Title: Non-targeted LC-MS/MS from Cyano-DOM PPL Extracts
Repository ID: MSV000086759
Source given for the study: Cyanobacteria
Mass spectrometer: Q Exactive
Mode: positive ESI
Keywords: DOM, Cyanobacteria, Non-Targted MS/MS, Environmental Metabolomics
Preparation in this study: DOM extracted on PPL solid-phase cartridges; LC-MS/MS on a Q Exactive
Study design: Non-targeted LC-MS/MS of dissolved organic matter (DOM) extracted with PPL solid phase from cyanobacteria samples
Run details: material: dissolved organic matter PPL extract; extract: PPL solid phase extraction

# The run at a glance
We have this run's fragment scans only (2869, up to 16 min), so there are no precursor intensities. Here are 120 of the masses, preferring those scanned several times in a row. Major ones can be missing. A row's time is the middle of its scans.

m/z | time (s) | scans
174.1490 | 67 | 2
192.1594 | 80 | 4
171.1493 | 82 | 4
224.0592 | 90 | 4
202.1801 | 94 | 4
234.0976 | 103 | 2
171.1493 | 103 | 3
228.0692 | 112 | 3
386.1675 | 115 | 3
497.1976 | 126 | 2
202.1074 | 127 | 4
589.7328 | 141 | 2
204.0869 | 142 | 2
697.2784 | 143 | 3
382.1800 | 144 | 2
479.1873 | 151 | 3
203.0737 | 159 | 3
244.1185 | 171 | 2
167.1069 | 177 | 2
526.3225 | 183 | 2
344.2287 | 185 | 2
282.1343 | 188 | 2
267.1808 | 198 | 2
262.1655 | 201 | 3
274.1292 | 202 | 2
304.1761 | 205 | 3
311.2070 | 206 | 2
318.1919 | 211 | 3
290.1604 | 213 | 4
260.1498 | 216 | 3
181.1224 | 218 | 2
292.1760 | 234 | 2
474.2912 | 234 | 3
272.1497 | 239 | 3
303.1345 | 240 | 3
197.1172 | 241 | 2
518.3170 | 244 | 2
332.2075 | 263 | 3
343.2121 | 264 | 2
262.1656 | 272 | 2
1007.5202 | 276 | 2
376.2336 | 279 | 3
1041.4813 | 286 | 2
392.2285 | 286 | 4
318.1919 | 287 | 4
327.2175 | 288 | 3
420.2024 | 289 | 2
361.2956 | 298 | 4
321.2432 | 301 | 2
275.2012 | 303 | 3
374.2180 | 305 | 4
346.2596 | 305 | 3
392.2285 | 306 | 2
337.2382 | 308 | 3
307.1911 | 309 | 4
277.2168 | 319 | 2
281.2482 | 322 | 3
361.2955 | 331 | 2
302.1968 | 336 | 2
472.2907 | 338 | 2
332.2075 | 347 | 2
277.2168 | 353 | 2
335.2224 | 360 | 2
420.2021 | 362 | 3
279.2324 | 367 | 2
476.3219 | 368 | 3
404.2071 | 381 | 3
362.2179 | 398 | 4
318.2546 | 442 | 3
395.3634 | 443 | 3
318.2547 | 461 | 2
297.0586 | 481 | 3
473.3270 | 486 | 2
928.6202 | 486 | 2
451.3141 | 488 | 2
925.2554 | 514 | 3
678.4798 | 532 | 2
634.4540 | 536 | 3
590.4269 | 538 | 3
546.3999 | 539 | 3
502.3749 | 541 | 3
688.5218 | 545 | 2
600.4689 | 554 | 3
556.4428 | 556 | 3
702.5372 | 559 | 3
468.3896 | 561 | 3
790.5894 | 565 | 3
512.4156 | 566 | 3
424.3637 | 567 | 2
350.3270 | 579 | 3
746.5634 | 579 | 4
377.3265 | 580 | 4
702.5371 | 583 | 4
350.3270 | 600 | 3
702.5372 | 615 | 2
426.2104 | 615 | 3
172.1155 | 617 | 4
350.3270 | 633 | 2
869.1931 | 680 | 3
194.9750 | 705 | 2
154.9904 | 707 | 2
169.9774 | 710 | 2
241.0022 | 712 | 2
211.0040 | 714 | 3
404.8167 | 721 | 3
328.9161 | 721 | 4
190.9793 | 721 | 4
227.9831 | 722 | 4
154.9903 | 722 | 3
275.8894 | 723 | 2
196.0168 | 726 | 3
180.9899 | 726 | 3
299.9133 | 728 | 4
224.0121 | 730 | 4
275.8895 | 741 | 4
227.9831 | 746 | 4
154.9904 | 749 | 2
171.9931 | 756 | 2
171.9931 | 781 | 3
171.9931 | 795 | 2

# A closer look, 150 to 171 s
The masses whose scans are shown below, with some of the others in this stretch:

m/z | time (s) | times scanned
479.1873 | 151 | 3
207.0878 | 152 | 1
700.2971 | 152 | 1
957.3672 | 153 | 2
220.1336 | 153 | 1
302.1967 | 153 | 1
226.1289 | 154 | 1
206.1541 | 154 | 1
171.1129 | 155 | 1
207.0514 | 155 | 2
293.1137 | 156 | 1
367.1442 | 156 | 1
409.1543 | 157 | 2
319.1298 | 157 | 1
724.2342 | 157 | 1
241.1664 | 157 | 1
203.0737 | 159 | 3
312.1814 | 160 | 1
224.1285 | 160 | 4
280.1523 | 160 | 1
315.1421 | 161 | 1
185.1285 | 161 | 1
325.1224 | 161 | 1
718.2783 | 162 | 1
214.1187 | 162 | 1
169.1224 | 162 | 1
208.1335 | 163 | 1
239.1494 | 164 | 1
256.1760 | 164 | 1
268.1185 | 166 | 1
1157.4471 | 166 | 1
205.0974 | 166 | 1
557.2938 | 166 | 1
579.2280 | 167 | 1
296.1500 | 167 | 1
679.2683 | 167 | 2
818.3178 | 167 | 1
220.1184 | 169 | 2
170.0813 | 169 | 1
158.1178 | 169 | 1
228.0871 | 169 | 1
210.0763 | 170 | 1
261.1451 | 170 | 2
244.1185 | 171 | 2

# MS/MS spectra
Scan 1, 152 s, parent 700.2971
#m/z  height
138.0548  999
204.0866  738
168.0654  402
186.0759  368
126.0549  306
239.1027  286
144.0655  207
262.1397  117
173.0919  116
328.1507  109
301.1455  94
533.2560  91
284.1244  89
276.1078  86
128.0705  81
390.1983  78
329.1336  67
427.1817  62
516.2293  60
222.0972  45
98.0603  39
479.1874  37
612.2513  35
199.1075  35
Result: Fragments with one fitting formula: 173.0919 C7H13N2O3+, 144.0655 C6H10NO3+, 128.0705 C6H10NO2+, 126.0549 C6H8NO2+. Formula: undetermined. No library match.

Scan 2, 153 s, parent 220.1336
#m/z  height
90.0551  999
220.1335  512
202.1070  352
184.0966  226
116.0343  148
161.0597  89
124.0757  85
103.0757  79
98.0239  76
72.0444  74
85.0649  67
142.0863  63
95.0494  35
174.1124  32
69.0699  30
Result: The ion is C13H18NO2+. This scan alone may not settle the call.
Assigned peaks:
  72.0444 C3H6NO+
  85.0649 C5H9O+
  90.0551 C3H8NO2+
  98.0239 C4H4NO2+
  103.0757 C5H11O2+
  124.0757 C7H10NO+
  142.0863 C7H12NO2+
  161.0597 C10H9O2+
  220.1335 C13H18NO2+ (precursor)

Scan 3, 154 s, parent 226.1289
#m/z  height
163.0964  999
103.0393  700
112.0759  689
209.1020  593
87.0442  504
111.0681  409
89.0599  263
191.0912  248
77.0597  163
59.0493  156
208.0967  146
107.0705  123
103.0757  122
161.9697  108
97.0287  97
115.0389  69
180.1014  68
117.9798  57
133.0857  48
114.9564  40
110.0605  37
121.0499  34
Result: The ion is C8H20NO6+.
Assigned peaks:
  59.0493 C3H7O+
  77.0597 C3H9O2+
  87.0442 C4H7O2+
  89.0599 C4H9O2+
  97.0287 C5H5O2+
  103.0393 C4H7O3+
  103.0757 C5H11O2+
  107.0705 C4H11O3+
  115.0389 C5H7O3+
  133.0857 C6H13O3+
  163.0964 C7H15O4+
  191.0912 C8H15O5+
  209.1020 C8H17O6+

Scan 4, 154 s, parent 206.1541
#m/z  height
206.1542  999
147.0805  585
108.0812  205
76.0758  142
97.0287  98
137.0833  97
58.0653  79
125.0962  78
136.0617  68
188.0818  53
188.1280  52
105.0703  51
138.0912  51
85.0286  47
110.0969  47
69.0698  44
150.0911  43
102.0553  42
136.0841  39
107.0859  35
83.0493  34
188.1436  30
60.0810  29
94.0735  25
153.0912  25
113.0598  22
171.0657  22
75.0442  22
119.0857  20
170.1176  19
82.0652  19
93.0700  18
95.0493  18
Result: The ion is C13H20NO+.
Assigned peaks:
  58.0653 C3H8N+
  60.0810 C3H10N+
  69.0698 C5H9+
  76.0758 C3H10NO+
  83.0493 C5H7O+
  105.0703 C8H9+
  107.0859 C8H11+
  108.0812 C7H10N+
  110.0969 C7H12N+
  125.0962 C8H13O+
  137.0833 C8H11NO+•
  138.0912 C8H12NO+
  147.0805 C10H11O+
  150.0911 C9H12NO+
  188.1436 C13H18N+
  206.1542 C13H20NO+ (precursor)

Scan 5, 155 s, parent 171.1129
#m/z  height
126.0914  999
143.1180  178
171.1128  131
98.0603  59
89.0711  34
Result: The ion is C8H15N2O2+.
Chance of each structure for C8H14N2O2 [M+H]+:
  Levetiracetam, CCC(C(N)=O)N1CCCC1=O (0.10)
  N-(3-formamidopropyl)but-2-enamide, CC=CC(=O)NCCCNC=O (0.03)
  other (0.87)
Assigned peaks:
  98.0603 C5H8NO+
  126.0914 C7H12NO+
  143.1180 C7H15N2O+
  171.1128 C8H15N2O2+ (precursor)

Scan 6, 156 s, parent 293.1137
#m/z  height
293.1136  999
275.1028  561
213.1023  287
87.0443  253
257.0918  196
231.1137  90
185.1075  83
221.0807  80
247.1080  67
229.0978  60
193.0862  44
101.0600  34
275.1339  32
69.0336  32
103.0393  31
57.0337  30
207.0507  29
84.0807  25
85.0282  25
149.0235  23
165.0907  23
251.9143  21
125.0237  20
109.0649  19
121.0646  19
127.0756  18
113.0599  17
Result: The ion is C14H17N2O5+.
Chance of each structure for C14H16N2O5 [M+H]+:
  O=C(O)C1C=CCC2=NC3C(C(=O)O)C=CCC3(O)NC21 (0.18)
  CC1=CC(O)(c2ccc[n+]([O-])c2C)C(C(=O)O)=C(C)N1O (0.04)
  other (0.78)
Assigned peaks:
  57.0337 C3H5O+
  69.0336 C4H5O+
  84.0807 C5H10N+
  85.0282 C4H5O2+
  87.0443 C4H7O2+
  101.0600 C5H9O2+
  103.0393 C4H7O3+
  149.0235 C8H5O3+
  165.0907 C10H13O2+
  185.1075 C12H13N2+
  193.0862 C11H13O3+
  213.1023 C13H13N2O+
  221.0807 C12H13O4+
  229.0978 C13H13N2O2+
  231.1137 C13H15N2O2+
  247.1080 C13H15N2O3+
  257.0918 C14H13N2O3+
  275.1028 C14H15N2O4+
  293.1136 C14H17N2O5+ (precursor)

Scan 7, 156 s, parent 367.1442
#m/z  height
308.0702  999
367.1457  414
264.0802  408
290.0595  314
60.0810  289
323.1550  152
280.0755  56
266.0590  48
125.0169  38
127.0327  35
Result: Ion formula probably C16H23N4O4S+.
Assigned peaks:
  60.0810 C3H10N+
  264.0802 C12H14N3O2S+
  266.0590 C11H12N3O3S+
  280.0755 C12H14N3O3S+
  290.0595 C13H12N3O3S+
  308.0702 C13H14N3O4S+
  323.1550 C15H23N4O2S+
  367.1457 C16H23N4O4S+ (precursor)

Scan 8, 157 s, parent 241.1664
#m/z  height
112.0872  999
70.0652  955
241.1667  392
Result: Ion C11H21N4O2+, likely [M+H]+ of C11H20N4O2; structure open. This scan alone may not settle the call.
Assigned peaks:
  70.0652 C4H8N+
  112.0872 C5H10N3+
  241.1667 C11H21N4O2+ (precursor)

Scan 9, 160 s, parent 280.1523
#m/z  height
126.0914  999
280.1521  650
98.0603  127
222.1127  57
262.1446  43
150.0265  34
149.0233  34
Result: Ion C13H23NNaO4+, likely [M+Na]+ of C13H23NO4; structure open. This ion alone may not settle the call.
Assigned peaks:
  98.0603 C5H8NO+
  126.0914 C7H12NO+
  280.1521 C13H23NNaO4+ (precursor)

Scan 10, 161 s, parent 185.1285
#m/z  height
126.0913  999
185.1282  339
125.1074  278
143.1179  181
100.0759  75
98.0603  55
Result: The ion is C9H17N2O2+. Class: Pyrrolidines.
Assigned peaks:
  98.0603 C5H8NO+
  100.0759 C5H10NO+
  125.1074 C7H13N2+
  126.0913 C7H12NO+
  143.1179 C7H15N2O+
  185.1282 C9H17N2O2+ (precursor)

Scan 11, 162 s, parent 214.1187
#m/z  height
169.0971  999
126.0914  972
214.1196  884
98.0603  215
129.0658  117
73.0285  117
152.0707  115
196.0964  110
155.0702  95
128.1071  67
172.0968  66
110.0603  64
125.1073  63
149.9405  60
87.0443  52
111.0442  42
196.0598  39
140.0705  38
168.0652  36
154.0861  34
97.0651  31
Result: Ion C9H16N3O3+, likely [M+H]+ of C9H15N3O3; structure open.
Chance of each structure for C9H15N3O3 [M+H]+:
  N'-[3-(2-oxopyrrolidin-1-yl)propyl]oxamide, NC(=O)C(=O)NCCCN1CCCC1=O (0.26)
  other (0.74)
Assigned peaks:
  73.0285 C3H5O2+
  87.0443 C4H7O2+
  98.0603 C5H8NO+
  110.0603 C6H8NO+
  111.0442 C6H7O2+
  125.1073 C7H13N2+
  126.0914 C7H12NO+
  128.1071 C7H14NO+
  129.0658 C5H9N2O2+
  152.0707 C8H10NO2+
  155.0702 C8H11O3+
  169.0971 C8H13N2O2+
  172.0968 C8H14NO3+
  214.1196 C9H16N3O3+ (precursor)

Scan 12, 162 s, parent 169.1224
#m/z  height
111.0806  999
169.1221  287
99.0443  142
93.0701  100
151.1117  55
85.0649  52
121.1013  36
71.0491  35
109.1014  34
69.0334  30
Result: The ion is C10H17O2+.
Assigned peaks:
  85.0649 C5H9O+
  93.0701 C7H9+
  99.0443 C5H7O2+
  111.0806 C7H11O+
  151.1117 C10H15O+
  169.1221 C10H17O2+ (precursor)

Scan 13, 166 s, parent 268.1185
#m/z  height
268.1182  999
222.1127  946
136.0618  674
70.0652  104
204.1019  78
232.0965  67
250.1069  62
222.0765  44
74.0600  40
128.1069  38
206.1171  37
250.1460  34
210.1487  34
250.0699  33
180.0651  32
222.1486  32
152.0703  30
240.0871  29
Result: Ion C13H18NO5+, likely [M+H]+ of C13H17NO5; structure open.
Assigned peaks:
  70.0652 C4H8N+
  74.0600 C3H8NO+
  128.1069 C7H14NO+
  204.1019 C12H14NO2+
  222.0765 C11H12NO4+
  222.1127 C12H16NO3+
  232.0965 C13H14NO3+
  250.1069 C13H16NO4+
  268.1182 C13H18NO5+ (precursor)

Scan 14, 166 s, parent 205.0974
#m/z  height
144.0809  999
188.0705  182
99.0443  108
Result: Ion C11H13N2O2+, likely [M+H]+ of C11H12N2O2; structure open.
Assigned peaks:
  99.0443 C5H7O2+
  144.0809 C10H10N+
  188.0705 C11H10NO2+

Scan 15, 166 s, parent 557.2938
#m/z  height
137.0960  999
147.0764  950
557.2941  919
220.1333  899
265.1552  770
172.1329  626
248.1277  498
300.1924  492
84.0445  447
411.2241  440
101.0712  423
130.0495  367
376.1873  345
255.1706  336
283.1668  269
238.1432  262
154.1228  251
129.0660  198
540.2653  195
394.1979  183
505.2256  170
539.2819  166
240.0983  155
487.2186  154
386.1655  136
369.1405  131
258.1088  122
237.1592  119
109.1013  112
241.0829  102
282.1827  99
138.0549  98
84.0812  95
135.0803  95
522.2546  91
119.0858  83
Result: Precursor loses NH3 to 540.2653, H2O to 539.2819. Ranked ion formulas (unconfirmed): C24H41N6O9+, score 0.61. Top candidate: [M+H]+ of C24H40N6O9. Under C24H41N6O9+: assigned ions: 540.2653 C24H38N5O9+, 539.2819 C24H39N6O8+, 522.2546 C24H36N5O8+, 411.2241 C19H31N4O6+, 394.1979 C19H28N3O6+, 386.1655 C15H24N5O7+, 376.1873 C19H26N3O5+, 369.1405 C15H21N4O7+, 300.1924 C14H26N3O4+, 283.1668 C15H19N6+, 265.1552 C14H21N2O3+, 258.1088 C10H16N3O5+, 255.1706 C13H23N2O3+, 248.1277 C14H18NO3+, 240.0983 C10H14N3O4+, 238.1432 C13H20NO3+, 237.1592 C13H21N2O2+, 220.1333 C13H18NO2+, 172.1329 C9H18NO2+, 154.1228 C9H16NO+, 147.0764 C5H11N2O3+, 138.0549 C7H8NO2+, 137.0960 C9H13O+, 135.0803 C9H11O+, 130.0495 C5H8NO3+, 129.0660 C5H9N2O2+, 119.0858 C9H11+, 109.1013 C8H13+, 101.0712 C4H9N2O+, 84.0812 C5H10N+, 84.0445 C4H6NO+. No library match.

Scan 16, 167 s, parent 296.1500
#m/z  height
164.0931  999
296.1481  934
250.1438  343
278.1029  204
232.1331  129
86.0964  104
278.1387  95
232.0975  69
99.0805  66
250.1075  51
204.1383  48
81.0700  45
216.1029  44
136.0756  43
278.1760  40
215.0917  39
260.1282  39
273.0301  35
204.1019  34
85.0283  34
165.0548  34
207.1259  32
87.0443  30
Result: Precursor loses CH2O2 to 250.1438, CH2O2 + H2O to 232.1331. Fragments with one fitting formula: 164.0931 C7H10N5+, 99.0805 C6H11O+, 86.0964 C5H12N+. Formula: undetermined. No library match.

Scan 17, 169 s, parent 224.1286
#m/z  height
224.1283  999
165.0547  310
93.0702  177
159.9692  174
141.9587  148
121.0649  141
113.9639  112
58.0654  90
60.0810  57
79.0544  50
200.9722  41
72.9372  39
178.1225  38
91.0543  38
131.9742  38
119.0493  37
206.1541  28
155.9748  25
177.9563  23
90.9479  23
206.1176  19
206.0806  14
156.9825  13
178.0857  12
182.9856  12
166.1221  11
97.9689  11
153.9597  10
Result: The ion is C12H18NO3+.
Assigned peaks:
  58.0654 C3H8N+
  60.0810 C3H10N+
  79.0544 C6H7+
  91.0543 C7H7+
  93.0702 C7H9+
  119.0493 C8H7O+
  121.0649 C8H9O+
  165.0547 C9H9O3+
  178.1225 C11H16NO+
  206.1176 C12H16NO2+
  224.1283 C12H18NO3+ (precursor)

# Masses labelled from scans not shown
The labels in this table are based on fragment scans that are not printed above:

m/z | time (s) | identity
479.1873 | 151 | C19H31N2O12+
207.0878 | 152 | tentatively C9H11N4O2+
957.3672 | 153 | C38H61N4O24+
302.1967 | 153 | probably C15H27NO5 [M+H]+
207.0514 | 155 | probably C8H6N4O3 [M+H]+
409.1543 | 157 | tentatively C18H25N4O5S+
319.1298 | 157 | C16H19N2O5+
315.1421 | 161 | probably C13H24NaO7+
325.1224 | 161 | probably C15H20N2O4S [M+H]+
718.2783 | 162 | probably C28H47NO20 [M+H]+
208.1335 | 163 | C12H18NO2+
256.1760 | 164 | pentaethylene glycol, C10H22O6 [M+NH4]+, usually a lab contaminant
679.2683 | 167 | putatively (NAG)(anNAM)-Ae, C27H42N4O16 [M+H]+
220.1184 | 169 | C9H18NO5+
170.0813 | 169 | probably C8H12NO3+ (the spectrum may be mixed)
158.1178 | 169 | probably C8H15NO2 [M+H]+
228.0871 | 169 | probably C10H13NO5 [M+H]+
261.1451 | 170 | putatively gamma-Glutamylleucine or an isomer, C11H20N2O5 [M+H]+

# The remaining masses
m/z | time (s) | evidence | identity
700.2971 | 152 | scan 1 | not assigned
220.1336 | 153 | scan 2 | probably C13H18NO2+
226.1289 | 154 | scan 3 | C8H20NO6+
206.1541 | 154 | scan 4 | C13H20NO+
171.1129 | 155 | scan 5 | C8H15N2O2+
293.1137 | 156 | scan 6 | C14H17N2O5+
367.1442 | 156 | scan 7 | tentatively C16H23N4O4S+
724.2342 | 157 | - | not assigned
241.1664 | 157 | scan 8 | probably C11H20N4O2 [M+H]+
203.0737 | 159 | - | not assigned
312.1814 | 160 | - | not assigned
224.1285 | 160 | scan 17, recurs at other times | C12H18NO3+ (perhaps background, or a peak's tail)
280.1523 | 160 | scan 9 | probably C13H23NO4 [M+Na]+
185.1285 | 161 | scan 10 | C9H17N2O2+
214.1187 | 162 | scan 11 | probably C9H15N3O3 [M+H]+
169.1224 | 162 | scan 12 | C10H17O2+
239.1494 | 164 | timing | probably [M+H]+ of the molecule that gives 256.1760 (pentaethylene glycol), usually a lab contaminant
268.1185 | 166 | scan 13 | probably C13H17NO5 [M+H]+
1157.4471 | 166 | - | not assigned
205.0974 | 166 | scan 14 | probably C11H12N2O2 [M+H]+
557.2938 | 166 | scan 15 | not assigned
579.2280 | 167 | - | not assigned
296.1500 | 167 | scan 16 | not assigned
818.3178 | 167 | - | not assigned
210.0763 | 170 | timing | probably [M+H-H2O]+ of the molecule that gives 228.0871 (C10H13NO5)
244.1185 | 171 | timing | probably [M+H-NH3]+ of the molecule that gives 261.1451 (putatively gamma-Glutamylleucine or an isomer)

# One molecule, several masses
- At 164 s, 2 masses probably come from one molecule, pentaethylene glycol (C10H22O6), usually a lab contaminant: 256.1760 [M+NH4]+ and 239.1494 [M+H]+.
- At 169 s, 2 masses probably come from one molecule, C10H13NO5: 228.0871 [M+H]+ and 210.0763 [M+H-H2O]+.
- At 170 s, 2 masses probably come from one molecule, putatively gamma-Glutamylleucine or an isomer (C11H20N2O5): 261.1451 [M+H]+ and 244.1185 [M+H-NH3]+.